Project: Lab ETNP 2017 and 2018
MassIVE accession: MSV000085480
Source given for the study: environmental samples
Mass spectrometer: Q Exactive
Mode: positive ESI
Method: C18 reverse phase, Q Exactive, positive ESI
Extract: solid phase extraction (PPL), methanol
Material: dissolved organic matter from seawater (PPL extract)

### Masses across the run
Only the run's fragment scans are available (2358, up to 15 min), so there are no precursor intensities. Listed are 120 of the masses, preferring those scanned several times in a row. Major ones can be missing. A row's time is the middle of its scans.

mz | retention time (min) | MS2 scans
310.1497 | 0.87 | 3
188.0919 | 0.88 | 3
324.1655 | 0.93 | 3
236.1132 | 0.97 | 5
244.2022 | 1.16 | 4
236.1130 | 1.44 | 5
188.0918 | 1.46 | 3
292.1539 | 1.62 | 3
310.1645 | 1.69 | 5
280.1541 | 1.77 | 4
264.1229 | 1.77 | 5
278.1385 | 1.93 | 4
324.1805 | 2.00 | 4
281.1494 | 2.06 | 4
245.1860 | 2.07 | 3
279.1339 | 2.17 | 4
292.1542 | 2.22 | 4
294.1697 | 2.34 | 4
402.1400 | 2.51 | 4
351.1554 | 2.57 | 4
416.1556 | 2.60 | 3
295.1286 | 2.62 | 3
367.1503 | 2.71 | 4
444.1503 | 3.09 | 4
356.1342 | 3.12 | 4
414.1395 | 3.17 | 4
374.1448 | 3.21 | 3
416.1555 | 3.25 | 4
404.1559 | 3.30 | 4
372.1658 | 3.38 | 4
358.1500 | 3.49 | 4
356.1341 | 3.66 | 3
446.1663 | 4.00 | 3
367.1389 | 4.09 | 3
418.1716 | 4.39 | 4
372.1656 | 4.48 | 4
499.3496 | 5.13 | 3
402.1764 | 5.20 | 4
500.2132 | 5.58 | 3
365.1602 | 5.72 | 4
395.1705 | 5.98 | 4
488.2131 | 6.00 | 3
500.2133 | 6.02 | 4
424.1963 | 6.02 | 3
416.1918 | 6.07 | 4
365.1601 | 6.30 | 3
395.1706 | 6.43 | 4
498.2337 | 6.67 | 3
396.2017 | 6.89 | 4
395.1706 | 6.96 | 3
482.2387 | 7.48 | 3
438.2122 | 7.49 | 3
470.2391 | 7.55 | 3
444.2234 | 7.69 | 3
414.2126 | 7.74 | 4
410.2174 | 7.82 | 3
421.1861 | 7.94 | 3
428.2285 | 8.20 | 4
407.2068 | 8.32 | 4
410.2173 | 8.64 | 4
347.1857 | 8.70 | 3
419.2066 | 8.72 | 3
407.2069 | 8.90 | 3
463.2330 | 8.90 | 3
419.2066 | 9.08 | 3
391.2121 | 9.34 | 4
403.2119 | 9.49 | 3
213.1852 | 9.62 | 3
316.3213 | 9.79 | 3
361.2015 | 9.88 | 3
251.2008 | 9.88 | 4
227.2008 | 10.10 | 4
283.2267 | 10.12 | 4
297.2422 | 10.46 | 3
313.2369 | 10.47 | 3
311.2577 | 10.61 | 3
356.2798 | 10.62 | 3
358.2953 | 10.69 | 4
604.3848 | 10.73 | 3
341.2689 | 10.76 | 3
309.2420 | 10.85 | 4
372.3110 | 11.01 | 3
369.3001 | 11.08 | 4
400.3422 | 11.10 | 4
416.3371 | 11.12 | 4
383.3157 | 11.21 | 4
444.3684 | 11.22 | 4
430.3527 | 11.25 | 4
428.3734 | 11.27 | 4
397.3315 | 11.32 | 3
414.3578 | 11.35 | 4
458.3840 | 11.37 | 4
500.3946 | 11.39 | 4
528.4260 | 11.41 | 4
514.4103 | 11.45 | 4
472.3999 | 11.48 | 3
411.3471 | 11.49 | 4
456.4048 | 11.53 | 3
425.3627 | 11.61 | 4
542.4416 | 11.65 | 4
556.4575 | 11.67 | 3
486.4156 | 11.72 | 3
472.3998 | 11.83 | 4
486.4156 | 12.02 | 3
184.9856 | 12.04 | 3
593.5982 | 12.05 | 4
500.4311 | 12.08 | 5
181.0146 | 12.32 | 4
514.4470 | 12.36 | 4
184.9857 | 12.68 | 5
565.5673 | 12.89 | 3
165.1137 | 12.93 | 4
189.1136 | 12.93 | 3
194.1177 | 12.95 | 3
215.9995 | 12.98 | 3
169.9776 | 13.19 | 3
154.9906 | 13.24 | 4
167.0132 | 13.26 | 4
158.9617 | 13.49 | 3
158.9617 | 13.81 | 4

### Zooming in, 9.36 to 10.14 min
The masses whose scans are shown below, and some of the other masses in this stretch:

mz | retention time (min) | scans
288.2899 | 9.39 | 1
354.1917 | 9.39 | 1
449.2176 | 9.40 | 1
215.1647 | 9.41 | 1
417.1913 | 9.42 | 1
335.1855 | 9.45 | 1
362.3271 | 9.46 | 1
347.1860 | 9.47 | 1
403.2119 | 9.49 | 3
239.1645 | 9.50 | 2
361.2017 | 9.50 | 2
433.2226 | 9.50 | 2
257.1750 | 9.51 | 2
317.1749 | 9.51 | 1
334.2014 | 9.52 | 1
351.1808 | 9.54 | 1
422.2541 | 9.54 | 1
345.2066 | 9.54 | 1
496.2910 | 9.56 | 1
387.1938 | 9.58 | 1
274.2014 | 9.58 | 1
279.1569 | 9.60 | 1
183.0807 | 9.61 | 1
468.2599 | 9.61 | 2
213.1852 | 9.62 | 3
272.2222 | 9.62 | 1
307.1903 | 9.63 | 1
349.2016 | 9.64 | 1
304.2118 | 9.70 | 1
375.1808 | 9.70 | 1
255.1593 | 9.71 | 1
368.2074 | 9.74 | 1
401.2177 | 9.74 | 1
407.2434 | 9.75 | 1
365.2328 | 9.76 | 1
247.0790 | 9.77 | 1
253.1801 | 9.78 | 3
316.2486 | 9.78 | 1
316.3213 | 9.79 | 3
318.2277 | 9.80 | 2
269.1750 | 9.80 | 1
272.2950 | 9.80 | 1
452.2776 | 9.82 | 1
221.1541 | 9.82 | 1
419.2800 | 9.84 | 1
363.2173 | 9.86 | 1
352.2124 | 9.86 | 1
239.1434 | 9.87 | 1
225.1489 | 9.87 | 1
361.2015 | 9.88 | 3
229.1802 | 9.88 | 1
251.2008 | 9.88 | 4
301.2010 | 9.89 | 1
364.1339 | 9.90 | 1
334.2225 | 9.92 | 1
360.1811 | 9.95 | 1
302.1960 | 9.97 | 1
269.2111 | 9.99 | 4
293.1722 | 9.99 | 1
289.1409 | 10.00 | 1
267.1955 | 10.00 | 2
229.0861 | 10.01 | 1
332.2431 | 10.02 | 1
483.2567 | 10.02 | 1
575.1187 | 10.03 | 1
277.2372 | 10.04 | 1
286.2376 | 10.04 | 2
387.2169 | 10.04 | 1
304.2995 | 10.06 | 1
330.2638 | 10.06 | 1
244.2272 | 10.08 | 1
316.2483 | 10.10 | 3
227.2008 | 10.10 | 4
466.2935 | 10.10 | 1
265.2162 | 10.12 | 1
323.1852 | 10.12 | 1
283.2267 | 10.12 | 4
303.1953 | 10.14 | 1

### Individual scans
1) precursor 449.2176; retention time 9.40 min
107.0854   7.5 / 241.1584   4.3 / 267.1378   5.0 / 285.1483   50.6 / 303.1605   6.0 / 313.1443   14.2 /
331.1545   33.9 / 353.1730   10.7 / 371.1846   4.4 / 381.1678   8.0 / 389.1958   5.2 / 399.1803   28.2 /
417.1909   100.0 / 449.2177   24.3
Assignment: Likely formula C24H32O8 ([M+H]+, ion C24H33O8+).
Peak assignments: 107.0854 = C8H11+; 241.1584 = C17H21O+; 267.1378 = C18H19O2+; 285.1483 = C18H21O3+; 303.1605 = C18H23O4+; 313.1443 = C19H21O4+; 331.1545 = C19H23O5+; 353.1730 = C22H25O4+; 371.1846 = C22H27O5+ (C2H6O3 lost); 381.1678 = C23H25O5+; 389.1958 = C22H29O6+ (C2H4O2 lost); 399.1803 = C23H27O6+; 417.1909 = C23H29O7+ (CH4O lost); 449.2177 = C24H33O8+ precursor

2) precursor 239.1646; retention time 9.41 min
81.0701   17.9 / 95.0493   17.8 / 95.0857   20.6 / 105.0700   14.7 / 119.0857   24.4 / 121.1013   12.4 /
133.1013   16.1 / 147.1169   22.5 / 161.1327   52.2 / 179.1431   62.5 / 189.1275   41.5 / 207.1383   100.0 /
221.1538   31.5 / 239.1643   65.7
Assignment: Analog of Methyl jasmonate (CCC=CCC1C(=O)CCC1CC(=O)OC); mass difference +14.0157, +CH2. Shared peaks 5, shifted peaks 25. Ion C14H23O3+, neutral C14H22O3. Suggests one more CH2 (methylated form or homolog). The formula is firmer than the structure.
Peak assignments: 81.0701 = C6H9+; 95.0493 = C6H7O+; 95.0857 = C7H11+; 105.0700 = C8H9+; 119.0857 = C9H11+; 121.1013 = C9H13+; 133.1013 = C10H13+; 147.1169 = C11H15+ (C3H8O3 lost); 161.1327 = C12H17+ (C2H6O3 lost); 179.1431 = C12H19O+ (C2H4O2 lost); 189.1275 = C13H17O+; 207.1383 = C13H19O2+ (CH4O lost); 221.1538 = C14H21O2+ (H2O lost); 239.1643 = C14H23O3+ precursor

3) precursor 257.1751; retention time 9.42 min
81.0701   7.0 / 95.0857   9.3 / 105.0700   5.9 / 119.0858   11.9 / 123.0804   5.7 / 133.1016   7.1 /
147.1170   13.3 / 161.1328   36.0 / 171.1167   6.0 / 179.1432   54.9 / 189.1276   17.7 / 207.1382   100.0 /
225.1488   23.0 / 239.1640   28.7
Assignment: Likely formula C14H24O4 ([M+H]+, ion C14H25O4+).
Peak assignments: 81.0701 = C6H9+; 95.0857 = C7H11+; 105.0700 = C8H9+; 119.0858 = C9H11+; 123.0804 = C8H11O+; 133.1016 = C10H13+; 147.1170 = C11H15+; 161.1328 = C12H17+; 171.1167 = C13H15+; 179.1432 = C12H19O+ (C2H6O3 lost); 189.1276 = C13H17O+; 207.1382 = C13H19O2+; 225.1488 = C13H21O3+ (CH4O lost); 239.1640 = C14H23O3+ (H2O lost)

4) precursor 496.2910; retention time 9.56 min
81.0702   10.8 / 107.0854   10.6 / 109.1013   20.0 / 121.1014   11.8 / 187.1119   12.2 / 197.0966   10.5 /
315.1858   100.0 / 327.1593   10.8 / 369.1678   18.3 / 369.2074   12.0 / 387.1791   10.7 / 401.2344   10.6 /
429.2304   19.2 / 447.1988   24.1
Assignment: By mass alone: 121.1014 C9H13+, 109.1013 C8H13+, 107.0854 C8H11+, 81.0702 C6H9+.

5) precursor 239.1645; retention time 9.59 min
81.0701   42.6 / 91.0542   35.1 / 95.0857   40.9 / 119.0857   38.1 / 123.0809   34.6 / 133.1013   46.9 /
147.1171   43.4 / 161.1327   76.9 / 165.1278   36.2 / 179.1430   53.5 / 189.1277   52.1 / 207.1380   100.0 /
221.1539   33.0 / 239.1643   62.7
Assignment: Elutes with scan 3, and the two masses fit one molecule, C14H24O4, as [M+H]+ there and [M+H-H2O]+ here. The ion is then C14H23O3+.
Peak assignments: 81.0701 = C6H9+; 91.0542 = C7H7+; 95.0857 = C7H11+; 119.0857 = C9H11+; 123.0809 = C8H11O+; 133.1013 = C10H13+; 147.1171 = C11H15+ (C3H8O3 lost); 161.1327 = C12H17+ (C2H6O3 lost); 165.1278 = C11H17O+ (C3H6O2 lost); 179.1430 = C12H19O+ (C2H4O2 lost); 189.1277 = C13H17O+; 207.1380 = C13H19O2+ (CH4O lost); 221.1539 = C14H21O2+ (H2O lost); 239.1643 = C14H23O3+ precursor

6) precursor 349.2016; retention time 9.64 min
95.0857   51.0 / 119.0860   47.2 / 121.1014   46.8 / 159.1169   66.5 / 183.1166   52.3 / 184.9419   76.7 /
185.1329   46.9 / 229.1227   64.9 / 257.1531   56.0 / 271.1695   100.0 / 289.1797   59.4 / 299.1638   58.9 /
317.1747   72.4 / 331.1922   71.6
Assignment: Likely formula C20H28O5 ([M+H]+, ion C20H29O5+).
Peak assignments: 95.0857 = C7H11+; 119.0860 = C9H11+; 121.1014 = C9H13+; 159.1169 = C12H15+; 183.1166 = C14H15+; 185.1329 = C14H17+; 229.1227 = C15H17O2+; 257.1531 = C17H21O2+ (C3H8O3 lost); 271.1695 = C18H23O2+ (C2H6O3 lost); 289.1797 = C18H25O3+ (C2H4O2 lost); 299.1638 = C19H23O3+; 317.1747 = C19H25O4+ (CH4O lost); 331.1922 = C20H27O4+ (H2O lost)

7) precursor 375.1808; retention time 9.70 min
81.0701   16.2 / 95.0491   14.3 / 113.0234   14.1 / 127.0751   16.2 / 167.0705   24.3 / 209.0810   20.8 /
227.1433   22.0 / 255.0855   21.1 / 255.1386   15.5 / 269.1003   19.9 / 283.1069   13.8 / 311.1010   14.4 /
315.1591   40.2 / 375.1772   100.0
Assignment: Neutral losses: C2H4O2 to 315.1591. By mass alone: 113.0234 C5H5O3+, 81.0701 C6H9+.

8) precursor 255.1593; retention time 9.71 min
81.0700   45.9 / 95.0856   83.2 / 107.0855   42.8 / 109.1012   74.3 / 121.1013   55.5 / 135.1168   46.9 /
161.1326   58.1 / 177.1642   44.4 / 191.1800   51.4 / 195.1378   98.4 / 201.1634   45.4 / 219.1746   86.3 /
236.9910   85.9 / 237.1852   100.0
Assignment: Ion formula probably C14H23O4+. May be an in-source fragment.
Peak assignments: 81.0700 = C6H9+; 95.0856 = C7H11+; 107.0855 = C8H11+; 109.1012 = C8H13+; 121.1013 = C9H13+; 135.1168 = C10H15+; 161.1326 = C12H17+ (C2H6O4 lost); 177.1642 = C13H21+ (CH2O4 lost); 195.1378 = C12H19O2+ (C2H4O2 lost)

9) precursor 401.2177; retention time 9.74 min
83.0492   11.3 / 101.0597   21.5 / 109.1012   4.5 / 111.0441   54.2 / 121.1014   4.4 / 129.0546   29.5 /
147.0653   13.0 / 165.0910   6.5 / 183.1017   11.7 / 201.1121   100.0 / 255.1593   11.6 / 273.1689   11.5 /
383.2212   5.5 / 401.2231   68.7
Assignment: The ion at 201.1121 would be the monomer if this is a proton-bound dimer. Formula candidates: C20H33O8+, score 0.60; C21H29N4O4+, score 0.10. Top candidate: [M+H]+ of C20H32O8. If C20H33O8+: fragments: 273.1689 C14H25O5+, 255.1593 C14H23O4+, 201.1121 C10H17O4+, 183.1017 C10H15O3+, 165.0910 C10H13O2+, 147.0653 C6H11O4+, 129.0546 C6H9O3+, 121.1014 C9H13+, 111.0441 C6H7O2+, 109.1012 C8H13+, 101.0597 C5H9O2+, 83.0492 C5H7O+. Neutral losses: C6H10O4 to 255.1593.

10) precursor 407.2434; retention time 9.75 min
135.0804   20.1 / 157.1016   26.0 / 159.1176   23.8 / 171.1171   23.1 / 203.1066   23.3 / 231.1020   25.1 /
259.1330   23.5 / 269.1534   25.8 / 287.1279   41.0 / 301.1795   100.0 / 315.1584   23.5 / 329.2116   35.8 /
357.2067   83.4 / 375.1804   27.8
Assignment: Likely formula C23H34O6 ([M+H]+, ion C23H35O6+).
Peak assignments: 135.0804 = C9H11O+; 157.1016 = C12H13+; 159.1176 = C12H15+; 171.1171 = C13H15+; 203.1066 = C13H15O2+; 231.1020 = C14H15O3+; 259.1330 = C16H19O3+; 301.1795 = C19H25O3+; 329.2116 = C21H29O3+ (C2H6O3 lost); 357.2067 = C22H29O4+

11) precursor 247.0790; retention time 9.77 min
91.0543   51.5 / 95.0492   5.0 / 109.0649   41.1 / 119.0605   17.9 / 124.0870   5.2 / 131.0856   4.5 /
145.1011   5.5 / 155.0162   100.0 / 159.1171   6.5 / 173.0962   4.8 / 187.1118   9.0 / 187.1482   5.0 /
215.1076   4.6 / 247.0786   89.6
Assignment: Tentatively 1-methyl-4-(4-methylphenyl)sulfonylbenzene, Cc1ccc(S(=O)(=O)c2ccc(C)cc2)cc1 (C14H14O2S, [M+H]+). Likely class: Benzene and substituted derivatives.
Peak assignments: 91.0543 = C7H7+; 95.0492 = C6H7O+; 109.0649 = C7H9O+; 131.0856 = C10H11+; 145.1011 = C11H13+; 155.0162 = C7H7O2S+ (C7H8 lost); 159.1171 = C12H15+ (C2O2S lost); 173.0962 = C12H13O+ (C2H2OS lost); 187.1118 = C13H15O+ (COS lost); 215.1076 = C14H15O2+ (S lost); 247.0786 = C14H15O2S+ precursor
Ranked candidates for C14H14O2S [M+H]+: 1-methyl-4-(4-methylphenyl)sulfonylbenzene, Cc1ccc(S(=O)(=O)c2ccc(C)cc2)cc1, p=61%; 1-methyl-2-(2-methylphenyl)sulfonylbenzene, Cc1ccccc1S(=O)(=O)c1ccccc1C, p=4%; 1-methyl-3-(3-methylphenyl)sulfonylbenzene, Cc1cccc(S(=O)(=O)c2cccc(C)c2)c1, p=3%; none of these, p=32%

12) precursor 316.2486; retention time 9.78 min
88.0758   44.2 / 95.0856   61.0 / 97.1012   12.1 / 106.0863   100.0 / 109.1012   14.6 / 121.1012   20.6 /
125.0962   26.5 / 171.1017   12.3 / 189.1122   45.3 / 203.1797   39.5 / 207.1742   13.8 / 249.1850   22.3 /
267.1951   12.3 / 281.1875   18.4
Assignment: Ion formula C17H34NO4+; adduct and structure open.
Peak assignments: 95.0856 = C7H11+; 97.1012 = C7H13+; 109.1012 = C8H13+; 121.1012 = C9H13+; 125.0962 = C8H13O+; 171.1017 = C9H15O3+; 189.1122 = C9H17O4+; 203.1797 = C15H23+; 207.1742 = C14H23O+; 249.1850 = C16H25O2+; 267.1951 = C16H27O3+

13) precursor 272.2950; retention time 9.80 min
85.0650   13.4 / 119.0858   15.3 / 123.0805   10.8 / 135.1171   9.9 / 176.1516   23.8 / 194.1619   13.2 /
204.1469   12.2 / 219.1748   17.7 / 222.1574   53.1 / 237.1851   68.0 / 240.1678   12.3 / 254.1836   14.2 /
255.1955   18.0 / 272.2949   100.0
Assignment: No annotation.

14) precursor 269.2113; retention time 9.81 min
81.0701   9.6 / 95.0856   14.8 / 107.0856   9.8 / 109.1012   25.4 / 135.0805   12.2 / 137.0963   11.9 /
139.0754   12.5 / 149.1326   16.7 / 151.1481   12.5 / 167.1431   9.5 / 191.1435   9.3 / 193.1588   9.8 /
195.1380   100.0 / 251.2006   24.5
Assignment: Ion formula C16H29O3+; adduct and structure open.
Peak assignments: 81.0701 = C6H9+; 95.0856 = C7H11+; 107.0856 = C8H11+; 109.1012 = C8H13+; 135.0805 = C9H11O+; 137.0963 = C9H13O+; 139.0754 = C8H11O2+; 149.1326 = C11H17+; 151.1481 = C11H19+; 167.1431 = C11H19O+; 191.1435 = C13H19O+; 193.1588 = C13H21O+ (C3H8O2 lost); 195.1380 = C12H19O2+ (C4H10O lost); 251.2006 = C16H27O2+ (H2O lost)

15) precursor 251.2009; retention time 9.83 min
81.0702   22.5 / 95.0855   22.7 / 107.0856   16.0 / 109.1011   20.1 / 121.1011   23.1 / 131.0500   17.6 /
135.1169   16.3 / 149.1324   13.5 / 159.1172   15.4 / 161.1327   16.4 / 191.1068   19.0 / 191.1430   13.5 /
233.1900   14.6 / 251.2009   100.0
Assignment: Ion formula C16H27O2+; adduct and structure open.
Peak assignments: 81.0702 = C6H9+; 95.0855 = C7H11+; 107.0856 = C8H11+; 109.1011 = C8H13+; 121.1011 = C9H13+; 135.1169 = C10H15+; 149.1324 = C11H17+; 161.1327 = C12H17+ (C4H10O2 lost); 191.1430 = C13H19O+ (C3H8O lost); 233.1900 = C16H25O+ (H2O lost); 251.2009 = C16H27O2+ precursor

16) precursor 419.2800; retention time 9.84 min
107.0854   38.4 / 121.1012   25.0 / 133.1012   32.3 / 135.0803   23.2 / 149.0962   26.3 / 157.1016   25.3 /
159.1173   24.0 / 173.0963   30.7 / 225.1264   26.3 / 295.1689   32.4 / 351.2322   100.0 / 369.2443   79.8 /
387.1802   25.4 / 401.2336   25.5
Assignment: Likely formula C25H38O5 ([M+H]+, ion C25H39O5+).
Peak assignments: 107.0854 = C8H11+; 121.1012 = C9H13+; 133.1012 = C10H13+; 135.0803 = C9H11O+; 149.0962 = C10H13O+; 157.1016 = C12H13+; 159.1173 = C12H15+; 173.0963 = C12H13O+; 225.1264 = C16H17O+; 351.2322 = C24H31O2+; 369.2443 = C24H33O3+

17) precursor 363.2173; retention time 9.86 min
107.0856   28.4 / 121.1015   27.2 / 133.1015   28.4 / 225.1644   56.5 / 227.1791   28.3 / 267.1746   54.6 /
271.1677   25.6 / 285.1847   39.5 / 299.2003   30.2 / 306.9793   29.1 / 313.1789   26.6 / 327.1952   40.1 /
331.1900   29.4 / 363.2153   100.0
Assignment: Likely formula C21H30O5 ([M+H]+, ion C21H31O5+).
Peak assignments: 107.0856 = C8H11+; 121.1015 = C9H13+; 133.1015 = C10H13+; 225.1644 = C17H21+; 227.1791 = C17H23+; 267.1746 = C19H23O+; 285.1847 = C19H25O2+ (C2H6O3 lost); 299.2003 = C20H27O2+ (CH2O2 + H2O lost); 313.1789 = C20H25O3+; 327.1952 = C21H27O3+ (2 H2O lost); 331.1900 = C20H27O4+ (CH4O lost); 363.2153 = C21H31O5+ precursor

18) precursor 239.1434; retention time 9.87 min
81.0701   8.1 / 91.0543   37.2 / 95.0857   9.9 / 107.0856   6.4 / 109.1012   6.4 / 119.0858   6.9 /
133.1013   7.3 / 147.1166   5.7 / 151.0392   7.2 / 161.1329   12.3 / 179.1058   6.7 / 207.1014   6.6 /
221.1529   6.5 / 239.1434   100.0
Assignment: Ion formula probably C17H19O+.
Peak assignments: 81.0701 = C6H9+; 91.0543 = C7H7+; 95.0857 = C7H11+; 107.0856 = C8H11+; 109.1012 = C8H13+; 119.0858 = C9H11+; 133.1013 = C10H13+; 147.1166 = C11H15+ (C6H4O lost); 239.1434 = C17H19O+ precursor

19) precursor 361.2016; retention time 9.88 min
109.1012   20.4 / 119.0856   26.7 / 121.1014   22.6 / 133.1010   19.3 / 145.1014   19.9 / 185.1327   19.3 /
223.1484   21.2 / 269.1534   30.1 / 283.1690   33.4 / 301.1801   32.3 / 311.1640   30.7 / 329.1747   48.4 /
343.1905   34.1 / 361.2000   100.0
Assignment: Ion formula C21H29O5+; adduct and structure open.
Peak assignments: 109.1012 = C8H13+; 119.0856 = C9H11+; 121.1014 = C9H13+; 133.1010 = C10H13+; 145.1014 = C11H13+; 185.1327 = C14H17+; 223.1484 = C17H19+; 269.1534 = C18H21O2+ (C3H8O3 lost); 283.1690 = C19H23O2+ (C2H6O3 lost); 301.1801 = C19H25O3+ (C2H4O2 lost); 311.1640 = C20H23O3+; 329.1747 = C20H25O4+ (CH4O lost); 343.1905 = C21H27O4+ (H2O lost); 361.2000 = C21H29O5+ precursor

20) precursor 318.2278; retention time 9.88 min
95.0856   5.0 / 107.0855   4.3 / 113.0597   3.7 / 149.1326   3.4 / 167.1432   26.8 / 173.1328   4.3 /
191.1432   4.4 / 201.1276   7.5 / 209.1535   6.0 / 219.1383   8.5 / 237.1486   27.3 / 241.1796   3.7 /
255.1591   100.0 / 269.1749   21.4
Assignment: Likely formula C16H28O5 ([M+NH4]+, ion C16H32NO5+).
Peak assignments: 95.0856 = C7H11+; 107.0855 = C8H11+; 167.1432 = C11H19O+; 173.1328 = C13H17+; 191.1432 = C13H19O+; 201.1276 = C14H17O+; 209.1535 = C13H21O2+; 219.1383 = C14H19O2+; 237.1486 = C14H21O3+; 255.1591 = C14H23O4+; 269.1749 = C15H25O4+
Ranked candidates for C16H28O5 [M+NH4]+: dimethyl 3-oxotetradecanedioate, COC(=O)CCCCCCCCCCC(=O)CC(=O)OC, p=33%; none of these, p=67%

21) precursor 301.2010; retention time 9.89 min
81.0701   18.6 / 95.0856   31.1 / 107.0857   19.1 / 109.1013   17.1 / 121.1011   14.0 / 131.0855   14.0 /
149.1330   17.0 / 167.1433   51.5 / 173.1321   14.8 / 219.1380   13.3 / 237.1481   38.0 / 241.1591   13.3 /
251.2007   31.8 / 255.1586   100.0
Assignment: Likely formula C16H28O5 ([M+H]+, ion C16H29O5+).
Peak assignments: 81.0701 = C6H9+; 95.0856 = C7H11+; 107.0857 = C8H11+; 109.1013 = C8H13+; 121.1011 = C9H13+; 131.0855 = C10H11+; 149.1330 = C11H17+; 167.1433 = C11H19O+; 173.1321 = C13H17+; 219.1380 = C14H19O2+; 237.1481 = C14H21O3+; 255.1586 = C14H23O4+ (C2H6O lost)

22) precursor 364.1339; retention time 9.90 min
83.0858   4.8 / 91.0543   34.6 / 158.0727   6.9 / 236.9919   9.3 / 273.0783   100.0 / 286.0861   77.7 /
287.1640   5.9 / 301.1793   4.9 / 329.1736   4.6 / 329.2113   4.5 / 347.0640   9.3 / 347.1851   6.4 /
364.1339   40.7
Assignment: Ion formula probably C25H18NO2+.
Peak assignments: 91.0543 = C7H7+; 273.0783 = C18H11NO2+•; 286.0861 = C19H12NO2+ (C6H6 lost); 364.1339 = C25H18NO2+ precursor

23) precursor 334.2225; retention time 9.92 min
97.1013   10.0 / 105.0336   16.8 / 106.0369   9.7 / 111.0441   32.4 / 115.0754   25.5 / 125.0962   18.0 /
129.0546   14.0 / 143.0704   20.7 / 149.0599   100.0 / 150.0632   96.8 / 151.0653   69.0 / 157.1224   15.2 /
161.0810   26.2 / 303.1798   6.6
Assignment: Likely formula C16H28O6 ([M+NH4]+, ion C16H32NO6+). Likely class: Fatty Acyls. This scan alone may not settle the call.
Peak assignments: 97.1013 = C7H13+; 105.0336 = C7H5O+; 111.0441 = C6H7O2+; 115.0754 = C6H11O2+; 125.0962 = C8H13O+; 129.0546 = C6H9O3+; 143.0704 = C7H11O3+; 149.0599 = C9H9O2+; 157.1224 = C9H17O2+; 161.0810 = C7H13O4+; 303.1798 = C15H27O6+ (CH5N lost)

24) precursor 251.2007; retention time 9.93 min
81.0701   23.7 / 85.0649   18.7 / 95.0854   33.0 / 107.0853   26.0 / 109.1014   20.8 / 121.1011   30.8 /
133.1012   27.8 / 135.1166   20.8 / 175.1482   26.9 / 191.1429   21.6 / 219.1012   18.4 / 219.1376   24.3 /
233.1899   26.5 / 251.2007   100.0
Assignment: Ion formula C16H27O2+; adduct and structure open.
Peak assignments: 81.0701 = C6H9+; 85.0649 = C5H9O+; 95.0854 = C7H11+; 107.0853 = C8H11+; 109.1014 = C8H13+; 121.1011 = C9H13+; 133.1012 = C10H13+; 135.1166 = C10H15+; 175.1482 = C13H19+ (C3H8O2 lost); 191.1429 = C13H19O+ (C3H8O lost); 233.1899 = C16H25O+ (H2O lost); 251.2007 = C16H27O2+ precursor

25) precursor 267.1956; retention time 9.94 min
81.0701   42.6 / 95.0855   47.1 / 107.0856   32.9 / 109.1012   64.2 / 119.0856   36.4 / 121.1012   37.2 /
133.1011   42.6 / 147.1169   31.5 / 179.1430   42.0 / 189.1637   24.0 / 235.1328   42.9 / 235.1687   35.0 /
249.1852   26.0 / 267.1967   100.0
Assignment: Ion formula C16H27O3+; adduct and structure open.
Peak assignments: 81.0701 = C6H9+; 95.0855 = C7H11+; 107.0856 = C8H11+; 109.1012 = C8H13+; 119.0856 = C9H11+; 121.1012 = C9H13+; 133.1011 = C10H13+; 147.1169 = C11H15+; 179.1430 = C12H19O+ (C4H8O2 lost); 189.1637 = C14H21+ (C2H6O3 lost); 235.1687 = C15H23O2+ (CH4O lost); 249.1852 = C16H25O2+ (H2O lost); 267.1967 = C16H27O3+ precursor
Ranked candidates for C16H26O3 [M+H]+: COC(=O)C=C(C)CCC=C(C)CCC1OC1(C)C, p=16%; methyl (6E,10E)-7,11-dimethyl-3-oxotrideca-6,10-dienoate, CCC(C)=CCCC(C)=CCCC(=O)CC(=O)OC, p=3%; none of these, p=81%

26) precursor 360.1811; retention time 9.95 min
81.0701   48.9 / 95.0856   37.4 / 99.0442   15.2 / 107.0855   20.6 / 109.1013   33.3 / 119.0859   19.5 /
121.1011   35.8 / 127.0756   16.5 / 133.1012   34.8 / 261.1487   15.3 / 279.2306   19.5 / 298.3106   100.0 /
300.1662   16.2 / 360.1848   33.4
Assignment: By mass alone: 133.1012 C10H13+, 127.0756 C7H11O2+, 121.1011 C9H13+, 119.0859 C9H11+, 109.1013 C8H13+, 107.0855 C8H11+, 99.0442 C5H7O2+, 95.0856 C7H11+, 81.0701 C6H9+.

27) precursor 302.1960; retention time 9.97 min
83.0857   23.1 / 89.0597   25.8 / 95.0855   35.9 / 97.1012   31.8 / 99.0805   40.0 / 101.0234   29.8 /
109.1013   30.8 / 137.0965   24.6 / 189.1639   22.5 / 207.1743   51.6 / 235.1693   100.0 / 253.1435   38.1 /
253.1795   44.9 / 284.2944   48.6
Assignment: Ion formula probably C15H28NO5+.
Peak assignments: 83.0857 = C6H11+; 89.0597 = C4H9O2+; 95.0855 = C7H11+; 97.1012 = C7H13+; 99.0805 = C6H11O+; 101.0234 = C4H5O3+; 109.1013 = C8H13+; 137.0965 = C9H13O+; 189.1639 = C14H21+; 207.1743 = C14H23O+ (CH5NO4 lost); 253.1435 = C14H21O4+

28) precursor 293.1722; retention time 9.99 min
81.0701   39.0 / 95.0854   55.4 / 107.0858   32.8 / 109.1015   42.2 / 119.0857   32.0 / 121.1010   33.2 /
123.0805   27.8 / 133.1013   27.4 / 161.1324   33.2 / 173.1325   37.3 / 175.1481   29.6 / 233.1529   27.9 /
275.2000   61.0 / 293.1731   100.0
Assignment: Likely formula C15H26O4 ([M+Na]+, ion C15H26NaO4+).
Peak assignments: 81.0701 = C6H9+; 95.0854 = C7H11+; 107.0858 = C8H11+; 109.1015 = C8H13+; 119.0857 = C9H11+; 121.1010 = C9H13+; 123.0805 = C8H11O+; 133.1013 = C10H13+; 161.1324 = C12H17+; 173.1325 = C13H17+; 175.1481 = C13H19+; 233.1529 = C15H21O2+; 293.1731 = C15H26NaO4+ precursor

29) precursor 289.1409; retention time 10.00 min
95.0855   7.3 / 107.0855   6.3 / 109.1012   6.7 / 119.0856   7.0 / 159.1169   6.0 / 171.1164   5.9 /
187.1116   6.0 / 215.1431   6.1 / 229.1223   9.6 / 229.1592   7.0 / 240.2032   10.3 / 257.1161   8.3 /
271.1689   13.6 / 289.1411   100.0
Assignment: Ion formula probably C15H22NaO4+.
Peak assignments: 95.0855 = C7H11+; 107.0855 = C8H11+; 109.1012 = C8H13+; 119.0856 = C9H11+; 159.1169 = C12H15+; 171.1164 = C13H15+; 187.1116 = C13H15O+; 215.1431 = C15H19O+; 229.1223 = C15H17O2+; 257.1161 = C14H18NaO3+ (CH4O lost); 289.1411 = C15H22NaO4+ precursor

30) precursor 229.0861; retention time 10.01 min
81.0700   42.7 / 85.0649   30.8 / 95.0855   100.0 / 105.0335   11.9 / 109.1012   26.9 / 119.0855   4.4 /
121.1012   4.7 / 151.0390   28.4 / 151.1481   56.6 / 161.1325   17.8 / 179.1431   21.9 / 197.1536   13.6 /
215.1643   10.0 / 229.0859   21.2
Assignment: Likely formula C14H12O3 ([M+H]+, ion C14H13O3+).

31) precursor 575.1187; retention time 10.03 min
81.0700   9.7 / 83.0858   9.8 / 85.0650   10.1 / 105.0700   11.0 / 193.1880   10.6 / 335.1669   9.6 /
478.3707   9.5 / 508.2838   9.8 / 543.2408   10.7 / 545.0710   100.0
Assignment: By mass alone: 105.0700 C8H9+, 85.0650 C5H9O+, 83.0858 C6H11+, 81.0700 C6H9+.

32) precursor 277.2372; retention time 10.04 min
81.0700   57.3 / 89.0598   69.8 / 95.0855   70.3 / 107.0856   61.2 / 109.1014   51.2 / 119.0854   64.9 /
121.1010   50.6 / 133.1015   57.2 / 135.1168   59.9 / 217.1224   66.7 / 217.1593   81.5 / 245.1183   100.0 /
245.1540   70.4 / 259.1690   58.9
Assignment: Likely formula C15H32O4 ([M+H]+, ion C15H33O4+).

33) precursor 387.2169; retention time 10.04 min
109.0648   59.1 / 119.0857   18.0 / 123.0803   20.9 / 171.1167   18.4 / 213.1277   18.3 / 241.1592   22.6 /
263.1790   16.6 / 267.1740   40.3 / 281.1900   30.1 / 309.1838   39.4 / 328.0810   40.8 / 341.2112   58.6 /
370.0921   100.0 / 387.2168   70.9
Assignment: Ion formula C23H31O5+; adduct and structure open.
Peak assignments: 109.0648 = C7H9O+; 119.0857 = C9H11+; 123.0803 = C8H11O+; 171.1167 = C13H15+; 213.1277 = C15H17O+; 241.1592 = C17H21O+; 263.1790 = C20H23+; 267.1740 = C19H23O+; 281.1900 = C20H25O+; 309.1838 = C21H25O2+ (C2H6O3 lost); 341.2112 = C22H29O3+ (CH2O2 lost); 387.2168 = C23H31O5+ precursor

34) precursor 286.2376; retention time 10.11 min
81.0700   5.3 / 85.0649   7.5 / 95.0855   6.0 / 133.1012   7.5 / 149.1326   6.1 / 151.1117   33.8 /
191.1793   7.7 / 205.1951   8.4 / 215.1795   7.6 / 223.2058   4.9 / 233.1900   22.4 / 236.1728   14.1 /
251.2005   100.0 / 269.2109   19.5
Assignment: Likely formula C16H28O3 ([M+NH4]+, ion C16H32NO3+).
Peak assignments: 81.0700 = C6H9+; 85.0649 = C5H9O+; 95.0855 = C7H11+; 133.1012 = C10H13+; 149.1326 = C11H17+; 151.1117 = C10H15O+; 191.1793 = C14H23+; 205.1951 = C15H25+; 215.1795 = C16H23+; 223.2058 = C15H27O+ (CH5NO2 lost); 233.1900 = C16H25O+ (2 H2O + NH3 lost); 251.2005 = C16H27O2+ (H2O + NH3 lost); 269.2109 = C16H29O3+ (NH3 lost)

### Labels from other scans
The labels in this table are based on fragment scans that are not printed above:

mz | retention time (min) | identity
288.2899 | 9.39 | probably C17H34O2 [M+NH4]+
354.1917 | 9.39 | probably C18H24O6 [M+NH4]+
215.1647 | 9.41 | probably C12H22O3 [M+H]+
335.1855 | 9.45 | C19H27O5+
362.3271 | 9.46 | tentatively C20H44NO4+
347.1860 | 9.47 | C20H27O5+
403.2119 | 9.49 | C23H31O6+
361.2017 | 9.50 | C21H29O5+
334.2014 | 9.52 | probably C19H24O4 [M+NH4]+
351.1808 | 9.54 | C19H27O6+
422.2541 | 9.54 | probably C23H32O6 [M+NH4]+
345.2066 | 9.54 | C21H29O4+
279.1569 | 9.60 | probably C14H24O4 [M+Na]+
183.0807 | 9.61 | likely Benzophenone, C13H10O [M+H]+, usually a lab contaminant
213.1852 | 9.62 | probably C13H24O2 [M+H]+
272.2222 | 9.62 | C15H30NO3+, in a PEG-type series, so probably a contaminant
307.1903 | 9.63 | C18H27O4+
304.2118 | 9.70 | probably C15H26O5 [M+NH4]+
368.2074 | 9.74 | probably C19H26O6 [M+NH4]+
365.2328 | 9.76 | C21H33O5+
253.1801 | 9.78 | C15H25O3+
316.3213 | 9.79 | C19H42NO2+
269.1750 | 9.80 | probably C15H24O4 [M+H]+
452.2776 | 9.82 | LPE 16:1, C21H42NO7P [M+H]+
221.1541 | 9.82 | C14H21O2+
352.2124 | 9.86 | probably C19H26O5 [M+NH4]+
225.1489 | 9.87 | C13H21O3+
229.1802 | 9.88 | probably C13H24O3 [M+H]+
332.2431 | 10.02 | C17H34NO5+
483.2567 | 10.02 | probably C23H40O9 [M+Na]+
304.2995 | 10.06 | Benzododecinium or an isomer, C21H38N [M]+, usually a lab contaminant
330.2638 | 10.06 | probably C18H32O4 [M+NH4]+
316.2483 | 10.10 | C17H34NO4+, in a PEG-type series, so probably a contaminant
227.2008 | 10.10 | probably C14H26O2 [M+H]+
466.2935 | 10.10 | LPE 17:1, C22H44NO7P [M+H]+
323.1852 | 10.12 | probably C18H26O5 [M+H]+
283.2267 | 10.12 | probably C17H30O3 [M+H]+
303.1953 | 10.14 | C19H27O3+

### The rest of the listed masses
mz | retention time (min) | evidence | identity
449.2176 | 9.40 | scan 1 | probably C24H32O8 [M+H]+
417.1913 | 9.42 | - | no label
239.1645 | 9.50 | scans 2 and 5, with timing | probably [M+H-H2O]+ of the molecule that gives 257.1750 (C14H24O4)
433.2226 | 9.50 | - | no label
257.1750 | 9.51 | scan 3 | probably C14H24O4 [M+H]+
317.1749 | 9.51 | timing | probably [M+H]+ of the molecule that gives 334.2014 (C19H24O4)
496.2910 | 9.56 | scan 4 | no label
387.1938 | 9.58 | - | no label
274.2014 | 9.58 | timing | probably [M+NH4]+ of the molecule that gives 257.1750 (C14H24O4)
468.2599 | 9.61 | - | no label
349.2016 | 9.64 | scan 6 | probably C20H28O5 [M+H]+
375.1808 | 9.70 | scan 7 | no label
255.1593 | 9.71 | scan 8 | tentatively C14H23O4+
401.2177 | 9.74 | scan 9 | no label
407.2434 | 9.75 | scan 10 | probably C23H34O6 [M+H]+
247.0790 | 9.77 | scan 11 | tentatively 1-methyl-4-(4-methylphenyl)sulfonylbenzene, C14H14O2S [M+H]+, usually a lab contaminant
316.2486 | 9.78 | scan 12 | C17H34NO4+, in a PEG-type series, so probably a contaminant
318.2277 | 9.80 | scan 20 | probably C16H28O5 [M+NH4]+
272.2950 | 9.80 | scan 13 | no label
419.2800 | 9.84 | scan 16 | probably C25H38O5 [M+H]+
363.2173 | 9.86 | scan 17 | probably C21H30O5 [M+H]+
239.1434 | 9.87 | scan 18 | tentatively C17H19O+
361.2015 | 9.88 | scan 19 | C21H29O5+
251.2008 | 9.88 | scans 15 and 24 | C16H27O2+
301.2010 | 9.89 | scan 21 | probably C16H28O5 [M+H]+
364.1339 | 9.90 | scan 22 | tentatively C25H18NO2+
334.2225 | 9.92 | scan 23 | probably C16H28O6 [M+NH4]+
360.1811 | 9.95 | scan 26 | no label
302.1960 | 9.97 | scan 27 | tentatively C15H28NO5+
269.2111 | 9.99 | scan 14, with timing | probably [M+H]+ of the molecule that gives 286.2376 (C16H28O3)
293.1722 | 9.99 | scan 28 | probably C15H26O4 [M+Na]+
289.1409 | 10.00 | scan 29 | tentatively C15H22NaO4+
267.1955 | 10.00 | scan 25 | C16H27O3+
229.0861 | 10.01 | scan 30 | probably C14H12O3 [M+H]+
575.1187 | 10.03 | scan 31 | no label
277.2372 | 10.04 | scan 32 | probably C15H32O4 [M+H]+
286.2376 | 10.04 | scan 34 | probably C16H28O3 [M+NH4]+
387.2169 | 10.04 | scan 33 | C23H31O5+
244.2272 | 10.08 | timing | probably [M+NH4]+ of the molecule that gives 227.2008 (C14H26O2)
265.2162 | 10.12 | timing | probably [M+H-H2O]+ of the molecule that gives 283.2267 (C17H30O3)

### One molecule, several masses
- At 9.51 min, 3 masses probably come from one molecule, C14H24O4: 257.1750 [M+H]+, 274.2014 [M+NH4]+ and 239.1645 [M+H-H2O]+.
- At 9.52 min, 2 masses probably come from one molecule, C19H24O4: 334.2014 [M+NH4]+ and 317.1749 [M+H]+.
- At 10.04 min, 2 masses probably come from one molecule, C16H28O3: 286.2376 [M+NH4]+ and 269.2111 [M+H]+.
- At 10.10 min, 2 masses probably come from one molecule, C14H26O2: 227.2008 [M+H]+ and 244.2272 [M+NH4]+.
- At 10.12 min, 2 masses probably come from one molecule, C17H30O3: 283.2267 [M+H]+ and 265.2162 [M+H-H2O]+.